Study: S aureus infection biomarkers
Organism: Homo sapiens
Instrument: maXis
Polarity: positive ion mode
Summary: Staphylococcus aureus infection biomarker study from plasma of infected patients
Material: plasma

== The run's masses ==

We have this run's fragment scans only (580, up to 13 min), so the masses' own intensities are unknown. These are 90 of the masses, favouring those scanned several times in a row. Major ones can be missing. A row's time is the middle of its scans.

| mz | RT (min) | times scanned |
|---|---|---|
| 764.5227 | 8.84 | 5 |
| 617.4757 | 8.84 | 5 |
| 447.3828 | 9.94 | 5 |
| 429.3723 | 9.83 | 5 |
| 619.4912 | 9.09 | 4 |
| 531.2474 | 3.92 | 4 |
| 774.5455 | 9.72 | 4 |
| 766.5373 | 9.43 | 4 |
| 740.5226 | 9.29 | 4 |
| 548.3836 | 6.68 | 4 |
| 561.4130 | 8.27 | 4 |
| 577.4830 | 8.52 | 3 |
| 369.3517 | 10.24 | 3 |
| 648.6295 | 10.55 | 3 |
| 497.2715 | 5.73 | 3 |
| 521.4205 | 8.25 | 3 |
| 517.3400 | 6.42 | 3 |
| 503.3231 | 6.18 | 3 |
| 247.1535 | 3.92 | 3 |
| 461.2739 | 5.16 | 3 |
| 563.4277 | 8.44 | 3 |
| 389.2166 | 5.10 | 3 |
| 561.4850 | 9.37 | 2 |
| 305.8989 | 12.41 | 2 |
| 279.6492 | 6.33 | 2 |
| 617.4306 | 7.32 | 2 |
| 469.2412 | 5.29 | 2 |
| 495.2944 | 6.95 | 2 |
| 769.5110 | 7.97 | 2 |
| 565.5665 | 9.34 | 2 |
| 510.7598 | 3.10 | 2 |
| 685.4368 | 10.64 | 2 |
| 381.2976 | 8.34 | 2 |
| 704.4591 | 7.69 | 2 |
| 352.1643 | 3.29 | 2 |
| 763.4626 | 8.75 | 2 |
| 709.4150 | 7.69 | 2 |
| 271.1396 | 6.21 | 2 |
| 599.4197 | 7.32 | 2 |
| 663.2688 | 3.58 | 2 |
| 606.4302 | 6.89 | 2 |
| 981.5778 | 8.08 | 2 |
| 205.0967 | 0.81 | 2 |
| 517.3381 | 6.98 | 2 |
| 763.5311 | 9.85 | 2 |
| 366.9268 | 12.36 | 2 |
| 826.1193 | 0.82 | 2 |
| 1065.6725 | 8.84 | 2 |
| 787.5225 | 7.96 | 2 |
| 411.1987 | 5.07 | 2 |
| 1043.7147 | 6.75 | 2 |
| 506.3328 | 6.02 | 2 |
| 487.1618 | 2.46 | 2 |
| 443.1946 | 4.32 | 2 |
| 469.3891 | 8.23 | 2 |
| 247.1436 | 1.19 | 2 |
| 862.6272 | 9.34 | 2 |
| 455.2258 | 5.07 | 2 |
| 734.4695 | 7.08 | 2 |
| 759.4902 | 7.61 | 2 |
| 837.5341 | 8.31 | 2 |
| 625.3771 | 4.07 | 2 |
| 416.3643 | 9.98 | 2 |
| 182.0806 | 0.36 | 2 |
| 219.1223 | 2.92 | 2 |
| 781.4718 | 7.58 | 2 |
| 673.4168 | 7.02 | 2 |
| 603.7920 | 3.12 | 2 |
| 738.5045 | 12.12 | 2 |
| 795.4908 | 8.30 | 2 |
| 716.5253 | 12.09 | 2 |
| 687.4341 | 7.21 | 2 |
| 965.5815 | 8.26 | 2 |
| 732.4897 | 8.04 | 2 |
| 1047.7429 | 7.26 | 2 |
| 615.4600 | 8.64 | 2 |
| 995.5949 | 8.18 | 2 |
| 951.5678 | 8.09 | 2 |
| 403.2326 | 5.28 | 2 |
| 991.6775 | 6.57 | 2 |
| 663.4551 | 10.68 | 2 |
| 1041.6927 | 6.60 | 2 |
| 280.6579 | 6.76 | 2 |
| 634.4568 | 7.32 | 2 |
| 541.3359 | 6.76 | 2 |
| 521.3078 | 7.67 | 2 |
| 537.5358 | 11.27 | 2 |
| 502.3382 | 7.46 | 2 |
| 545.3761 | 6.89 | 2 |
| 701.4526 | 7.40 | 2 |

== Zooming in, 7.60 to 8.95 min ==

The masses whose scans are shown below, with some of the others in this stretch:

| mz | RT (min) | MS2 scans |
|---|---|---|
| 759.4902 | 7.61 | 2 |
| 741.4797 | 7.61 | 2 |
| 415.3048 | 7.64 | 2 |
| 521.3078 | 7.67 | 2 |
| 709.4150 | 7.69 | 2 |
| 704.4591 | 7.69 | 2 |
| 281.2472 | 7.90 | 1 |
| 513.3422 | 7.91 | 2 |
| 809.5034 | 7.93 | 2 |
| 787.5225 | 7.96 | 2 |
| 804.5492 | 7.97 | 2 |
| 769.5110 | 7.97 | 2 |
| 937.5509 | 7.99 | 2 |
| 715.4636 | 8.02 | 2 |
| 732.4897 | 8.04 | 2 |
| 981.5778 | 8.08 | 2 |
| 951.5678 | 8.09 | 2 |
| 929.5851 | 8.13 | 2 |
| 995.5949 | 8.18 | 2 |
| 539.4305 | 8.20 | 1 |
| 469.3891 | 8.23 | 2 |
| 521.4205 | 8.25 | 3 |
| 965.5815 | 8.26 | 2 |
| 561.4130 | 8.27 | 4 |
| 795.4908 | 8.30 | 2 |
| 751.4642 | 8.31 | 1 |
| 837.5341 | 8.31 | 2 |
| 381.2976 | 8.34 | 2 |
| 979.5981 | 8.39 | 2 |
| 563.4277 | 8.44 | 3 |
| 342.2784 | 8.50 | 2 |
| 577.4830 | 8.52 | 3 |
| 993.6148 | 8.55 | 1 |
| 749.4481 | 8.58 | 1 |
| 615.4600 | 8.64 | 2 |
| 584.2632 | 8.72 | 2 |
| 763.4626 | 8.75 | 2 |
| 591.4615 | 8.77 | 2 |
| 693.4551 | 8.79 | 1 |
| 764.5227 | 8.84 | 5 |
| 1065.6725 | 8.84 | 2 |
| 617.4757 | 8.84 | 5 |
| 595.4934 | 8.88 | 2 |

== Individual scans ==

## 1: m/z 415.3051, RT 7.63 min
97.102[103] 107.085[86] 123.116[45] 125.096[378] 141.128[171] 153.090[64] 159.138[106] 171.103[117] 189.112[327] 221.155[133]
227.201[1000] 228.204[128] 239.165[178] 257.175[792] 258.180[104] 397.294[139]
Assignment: C23H43O6+; most likely C23H42O6 as [M+H]+. No structure assigned. Likely class: Fatty Acyls.
Chance of each structure for C23H42O6 [M+H]+: CCCCCCCCC(=O)OCC(C)(C)COC(=O)CCCCCCCC(=O)O (in silico) 15%; CC(CC(=O)OCC(C)(C)COC(=O)CC(C)CC(C)(C)C(=O)O)CC(C)(C)C (in silico) 5%; not listed 80%
Annotated peaks: 97.102: C7H13+; 107.085: C8H11+; 123.116: C9H15+; 125.096: C8H13O+; 141.128: C9H17O+; 153.090: C9H13O2+; 159.138: C9H19O2+; 171.103: C9H15O3+; 189.112: C9H17O4+; 221.155: C14H21O2+; 227.201: C14H27O2+; 239.165: C14H23O3+; 257.175: C14H25O4+; 397.294: C23H41O5+

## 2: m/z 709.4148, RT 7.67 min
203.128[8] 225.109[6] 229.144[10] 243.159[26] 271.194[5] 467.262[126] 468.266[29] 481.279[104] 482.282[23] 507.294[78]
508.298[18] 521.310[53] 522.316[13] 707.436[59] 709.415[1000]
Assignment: Ranked ion formulas (unconfirmed): C38H61O12+, score 0.13.

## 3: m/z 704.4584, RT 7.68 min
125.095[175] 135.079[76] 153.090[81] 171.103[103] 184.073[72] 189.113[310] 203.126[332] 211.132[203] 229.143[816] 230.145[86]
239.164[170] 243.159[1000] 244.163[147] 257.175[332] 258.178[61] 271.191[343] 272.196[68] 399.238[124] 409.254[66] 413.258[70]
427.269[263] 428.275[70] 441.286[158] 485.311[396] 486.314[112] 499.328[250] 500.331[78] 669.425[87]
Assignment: Ranked ion formulas (unconfirmed): C36H66NO12+, score 0.34.

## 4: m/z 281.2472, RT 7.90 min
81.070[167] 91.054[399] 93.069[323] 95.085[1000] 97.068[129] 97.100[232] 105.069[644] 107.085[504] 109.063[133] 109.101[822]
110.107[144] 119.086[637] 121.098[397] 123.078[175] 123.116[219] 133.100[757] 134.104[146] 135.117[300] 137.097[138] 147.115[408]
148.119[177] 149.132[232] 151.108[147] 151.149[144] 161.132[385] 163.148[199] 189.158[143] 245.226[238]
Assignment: Composition C18H33O2+; not identified further. Likely class: Fatty Acyls.
Annotated peaks: 81.070: C6H9+; 91.054: C7H7+; 93.069: C7H9+; 95.085: C7H11+; 97.100: C7H13+; 105.069: C8H9+; 107.085: C8H11+; 109.063: C7H9O+; 109.101: C8H13+; 119.086: C9H11+; 123.078: C8H11O+; 123.116: C9H15+; 133.100: C10H13+; 135.117: C10H15+; 137.097: C9H13O+; 147.115: C11H15+; 149.132: C11H17+; 151.149: C11H19+; 163.148: C12H19+; 245.226: C18H29+

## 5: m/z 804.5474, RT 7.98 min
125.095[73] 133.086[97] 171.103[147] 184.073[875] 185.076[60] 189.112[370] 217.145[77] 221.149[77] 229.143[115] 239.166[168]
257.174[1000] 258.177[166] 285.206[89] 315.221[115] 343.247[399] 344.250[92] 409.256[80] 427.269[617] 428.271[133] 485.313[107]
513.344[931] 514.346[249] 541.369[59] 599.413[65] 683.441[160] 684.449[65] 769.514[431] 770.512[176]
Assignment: Tentatively the lipid PC 38:7 (C46H78NO8P, [M+H]+). A better scan would help confirm this.
Annotated peaks: 125.095: C8H13O+; 189.112: C9H17O4+; 229.143: C12H21O4+; 257.174: C14H25O4+; 285.206: C16H29O4+; 343.247: C19H35O5+; 769.514: C46H74O7P+; 770.512: C45H73NO7P+

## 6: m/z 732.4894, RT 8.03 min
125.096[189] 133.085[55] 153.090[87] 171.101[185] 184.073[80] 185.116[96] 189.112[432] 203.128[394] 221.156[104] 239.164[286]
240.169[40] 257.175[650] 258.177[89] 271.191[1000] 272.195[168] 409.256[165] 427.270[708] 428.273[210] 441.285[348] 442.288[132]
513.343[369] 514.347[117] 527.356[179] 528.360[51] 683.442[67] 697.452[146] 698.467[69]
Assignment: C38H70NO12+; most likely C38H66O12 as [M+NH4]+. No structure assigned. A better scan would help confirm this.
Annotated peaks: 125.096: C8H13O+; 133.085: C6H13O3+; 153.090: C9H13O2+; 171.101: C9H15O3+; 185.116: C10H17O3+; 189.112: C9H17O4+; 203.128: C10H19O4+; 239.164: C14H23O3+; 257.175: C14H25O4+; 271.191: C15H27O4+; 409.256: C23H37O6+; 427.270: C23H39O7+; 441.285: C24H41O7+; 513.343: C28H49O8+; 527.356: C29H51O8+; 697.452: C38H65O11+

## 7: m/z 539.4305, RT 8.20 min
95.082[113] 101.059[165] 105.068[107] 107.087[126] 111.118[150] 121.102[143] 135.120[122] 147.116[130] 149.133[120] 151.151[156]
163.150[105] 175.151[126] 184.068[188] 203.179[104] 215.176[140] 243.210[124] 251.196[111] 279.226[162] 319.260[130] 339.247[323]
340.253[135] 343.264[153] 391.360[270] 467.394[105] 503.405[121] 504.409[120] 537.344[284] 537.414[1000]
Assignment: Mass differences fit 2 H2O to 503.405. By mass alone: 149.133 C11H17+, 121.102 C9H13+, 111.118 C8H15+, 107.087 C8H11+.

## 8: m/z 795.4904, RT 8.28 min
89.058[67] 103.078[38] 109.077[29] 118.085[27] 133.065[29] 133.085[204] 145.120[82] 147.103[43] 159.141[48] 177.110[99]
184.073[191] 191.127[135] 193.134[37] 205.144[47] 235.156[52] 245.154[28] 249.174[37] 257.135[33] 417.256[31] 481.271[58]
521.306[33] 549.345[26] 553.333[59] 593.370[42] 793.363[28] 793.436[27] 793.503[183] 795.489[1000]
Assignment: By mass alone: 118.085 C5H12NO2+, 109.077 C6H9N2+, 89.058 C4H9O2+. Often a marker: 89.058 (polyethylene glycol unit); isomers are possible.

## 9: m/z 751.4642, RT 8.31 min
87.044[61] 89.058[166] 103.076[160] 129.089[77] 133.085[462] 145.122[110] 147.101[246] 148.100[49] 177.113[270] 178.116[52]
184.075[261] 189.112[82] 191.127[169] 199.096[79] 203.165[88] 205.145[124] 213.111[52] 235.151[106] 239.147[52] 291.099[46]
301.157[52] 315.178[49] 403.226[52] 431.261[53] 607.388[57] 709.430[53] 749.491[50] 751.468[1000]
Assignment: By mass alone: 89.058 C4H9O2+, 87.044 C4H7O2+. Often a marker: 89.058 (polyethylene glycol unit); isomers are possible.

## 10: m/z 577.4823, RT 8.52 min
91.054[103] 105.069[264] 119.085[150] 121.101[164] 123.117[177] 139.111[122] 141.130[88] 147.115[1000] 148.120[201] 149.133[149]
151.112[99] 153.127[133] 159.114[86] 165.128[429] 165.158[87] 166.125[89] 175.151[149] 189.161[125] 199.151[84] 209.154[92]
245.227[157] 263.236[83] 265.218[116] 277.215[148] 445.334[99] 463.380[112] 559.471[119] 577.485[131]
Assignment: Best ion formula, uncertain: C36H65O5+.
Annotated peaks: 91.054: C7H7+; 105.069: C8H9+; 119.085: C9H11+; 121.101: C9H13+; 123.117: C9H15+; 139.111: C9H15O+; 147.115: C11H15+; 149.133: C11H17+; 151.112: C10H15O+; 153.127: C10H17O+; 165.128: C11H17O+; 189.161: C14H21+; 209.154: C13H21O2+; 245.227: C18H29+; 263.236: C18H31O+; 265.218: C17H29O2+; 277.215: C18H29O2+; 463.380: C29H51O4+; 559.471: C36H63O4+; 577.485: C36H65O5+ precursor

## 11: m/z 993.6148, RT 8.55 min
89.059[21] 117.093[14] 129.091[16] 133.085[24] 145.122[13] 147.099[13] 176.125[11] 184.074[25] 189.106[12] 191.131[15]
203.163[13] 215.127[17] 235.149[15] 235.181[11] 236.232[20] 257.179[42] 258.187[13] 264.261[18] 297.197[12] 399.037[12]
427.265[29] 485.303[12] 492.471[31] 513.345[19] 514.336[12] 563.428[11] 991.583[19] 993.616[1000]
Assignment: By mass alone: 89.059 C4H9O2+. Often a marker: 89.059 (polyethylene glycol unit); isomers are possible.

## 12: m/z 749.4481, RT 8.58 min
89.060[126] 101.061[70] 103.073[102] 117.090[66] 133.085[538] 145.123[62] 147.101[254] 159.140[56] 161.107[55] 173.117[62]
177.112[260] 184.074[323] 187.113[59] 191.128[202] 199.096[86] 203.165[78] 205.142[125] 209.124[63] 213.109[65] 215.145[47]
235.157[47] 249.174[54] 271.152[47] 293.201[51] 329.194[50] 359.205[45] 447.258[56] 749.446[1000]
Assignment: By mass alone: 145.123 C8H17O2+, 101.061 C5H9O2+, 89.060 C4H9O2+. Often a marker: 89.060 (polyethylene glycol unit); isomers are possible.

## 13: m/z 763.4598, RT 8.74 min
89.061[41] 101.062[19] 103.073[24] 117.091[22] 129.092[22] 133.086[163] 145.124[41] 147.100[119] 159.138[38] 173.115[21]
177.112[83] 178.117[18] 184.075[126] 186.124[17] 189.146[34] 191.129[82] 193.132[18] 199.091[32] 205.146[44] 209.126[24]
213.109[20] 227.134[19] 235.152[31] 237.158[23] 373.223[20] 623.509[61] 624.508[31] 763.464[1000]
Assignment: By mass alone: 89.061 C4H9O2+. Often a marker: 89.061 (polyethylene glycol unit); isomers are possible.

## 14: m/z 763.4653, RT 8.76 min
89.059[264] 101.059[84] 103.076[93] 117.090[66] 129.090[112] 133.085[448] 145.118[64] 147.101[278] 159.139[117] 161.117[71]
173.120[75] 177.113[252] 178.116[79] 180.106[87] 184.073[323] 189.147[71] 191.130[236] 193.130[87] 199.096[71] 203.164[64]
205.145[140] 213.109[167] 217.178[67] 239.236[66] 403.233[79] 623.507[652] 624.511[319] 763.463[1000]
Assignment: By mass alone: 159.139 C9H19O2+, 89.059 C4H9O2+. Often a marker: 89.059 (polyethylene glycol unit); isomers are possible.

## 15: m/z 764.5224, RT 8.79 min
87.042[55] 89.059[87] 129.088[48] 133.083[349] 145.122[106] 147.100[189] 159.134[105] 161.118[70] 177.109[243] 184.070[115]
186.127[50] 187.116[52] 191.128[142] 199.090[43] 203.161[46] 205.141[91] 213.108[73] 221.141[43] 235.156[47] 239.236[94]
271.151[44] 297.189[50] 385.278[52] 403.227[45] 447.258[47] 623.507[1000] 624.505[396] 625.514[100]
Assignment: Best ion formula, uncertain: C43H75NO8P+. Likely class: Glycerophospholipids.
Annotated peaks: 87.042: C4H7O2+; 145.122: C8H17O2+; 147.100: C7H15O3+; 161.118: C8H17O3+; 186.127: C13H16N+; 191.128: C9H19O4+; 203.161: C11H23O3+; 205.141: C10H21O4+; 239.236: C16H31O+; 271.151: C14H23O5+; 623.507: C41H67O4+; 624.505: C37H71NO4P+

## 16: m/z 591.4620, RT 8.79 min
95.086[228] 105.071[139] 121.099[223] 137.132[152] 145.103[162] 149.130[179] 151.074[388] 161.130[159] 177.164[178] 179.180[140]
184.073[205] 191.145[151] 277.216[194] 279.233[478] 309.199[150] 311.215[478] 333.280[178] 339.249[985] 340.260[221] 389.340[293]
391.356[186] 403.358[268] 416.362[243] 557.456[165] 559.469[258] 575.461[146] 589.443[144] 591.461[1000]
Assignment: Best ion formula, uncertain: C36H63O6+.
Annotated peaks: 95.086: C7H11+; 105.071: C8H9+; 121.099: C9H13+; 137.132: C10H17+; 149.130: C11H17+; 151.074: C9H11O2+; 177.164: C13H21+; 179.180: C13H23+; 191.145: C13H19O+; 277.216: C18H29O2+; 279.233: C18H31O2+; 333.280: C22H37O2+; 339.249: C20H35O4+; 389.340: C26H45O2+; 391.356: C26H47O2+; 403.358: C27H47O2+; 591.461: C36H63O6+ precursor

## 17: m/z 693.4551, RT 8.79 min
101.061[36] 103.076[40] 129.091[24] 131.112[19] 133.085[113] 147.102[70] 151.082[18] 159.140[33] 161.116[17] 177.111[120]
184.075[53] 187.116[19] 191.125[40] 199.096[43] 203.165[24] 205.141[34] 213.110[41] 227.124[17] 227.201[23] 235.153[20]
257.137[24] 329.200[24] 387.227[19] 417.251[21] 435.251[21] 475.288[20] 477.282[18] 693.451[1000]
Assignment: By mass alone: 101.061 C5H9O2+.

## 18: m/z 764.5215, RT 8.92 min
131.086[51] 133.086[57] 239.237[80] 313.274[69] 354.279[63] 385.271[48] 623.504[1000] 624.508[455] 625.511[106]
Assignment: [M+H]+ of PE 38:6, C43H74NO8P (rule-based lipid annotation). Sum composition; the individual chains are not resolved.
Annotated peaks: 131.086: C10H11+; 239.237: C16H31O+; 313.274: C19H37O3+; 623.504: C41H67O4+

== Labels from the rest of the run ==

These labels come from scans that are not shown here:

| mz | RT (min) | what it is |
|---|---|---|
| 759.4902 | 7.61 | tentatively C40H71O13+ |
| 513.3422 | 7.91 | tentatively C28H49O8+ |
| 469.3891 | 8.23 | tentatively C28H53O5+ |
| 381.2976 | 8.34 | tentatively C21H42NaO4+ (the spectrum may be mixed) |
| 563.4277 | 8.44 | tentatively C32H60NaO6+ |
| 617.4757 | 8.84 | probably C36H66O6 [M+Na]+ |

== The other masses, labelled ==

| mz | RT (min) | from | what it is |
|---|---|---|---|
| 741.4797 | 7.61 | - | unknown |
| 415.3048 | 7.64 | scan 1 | probably C23H42O6 [M+H]+ |
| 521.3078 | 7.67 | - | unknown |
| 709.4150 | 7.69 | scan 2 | unknown |
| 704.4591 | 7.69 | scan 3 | unknown |
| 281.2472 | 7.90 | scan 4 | C18H33O2+ |
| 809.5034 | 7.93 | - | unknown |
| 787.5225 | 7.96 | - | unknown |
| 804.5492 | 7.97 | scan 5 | tentatively PC 38:7, C46H78NO8P [M+H]+ |
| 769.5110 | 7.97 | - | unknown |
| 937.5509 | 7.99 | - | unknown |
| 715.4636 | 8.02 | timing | probably [M+H]+ of the molecule that gives 732.4897 (C38H66O12) |
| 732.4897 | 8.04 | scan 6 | probably C38H66O12 [M+NH4]+ |
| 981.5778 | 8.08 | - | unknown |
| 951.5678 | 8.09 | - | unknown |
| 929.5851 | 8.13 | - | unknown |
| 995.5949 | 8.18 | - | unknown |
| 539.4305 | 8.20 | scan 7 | unknown |
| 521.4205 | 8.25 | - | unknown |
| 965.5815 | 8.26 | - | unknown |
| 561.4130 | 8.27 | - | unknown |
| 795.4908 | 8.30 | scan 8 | unknown |
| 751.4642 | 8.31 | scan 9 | unknown |
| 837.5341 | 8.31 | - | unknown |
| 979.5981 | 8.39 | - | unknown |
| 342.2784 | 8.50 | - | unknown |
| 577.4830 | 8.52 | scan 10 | tentatively C36H65O5+ |
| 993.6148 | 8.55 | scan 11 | unknown |
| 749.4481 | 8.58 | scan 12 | unknown |
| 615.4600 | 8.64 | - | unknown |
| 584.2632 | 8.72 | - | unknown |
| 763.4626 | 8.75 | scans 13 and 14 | unknown |
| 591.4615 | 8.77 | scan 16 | tentatively C36H63O6+ |
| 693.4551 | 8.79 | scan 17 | unknown |
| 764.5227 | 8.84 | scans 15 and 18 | PE 38:6, C43H74NO8P [M+H]+ |
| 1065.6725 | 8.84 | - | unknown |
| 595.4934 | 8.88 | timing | probably [M+H]+ of the molecule that gives 617.4757 (C36H66O6) |

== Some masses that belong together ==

- At 8.04 min, 2 masses probably come from one molecule, C38H66O12: 732.4897 [M+NH4]+ and 715.4636 [M+H]+.
- At 8.84 min, 2 masses probably come from one molecule, C36H66O6: 617.4757 [M+Na]+ and 595.4934 [M+H]+.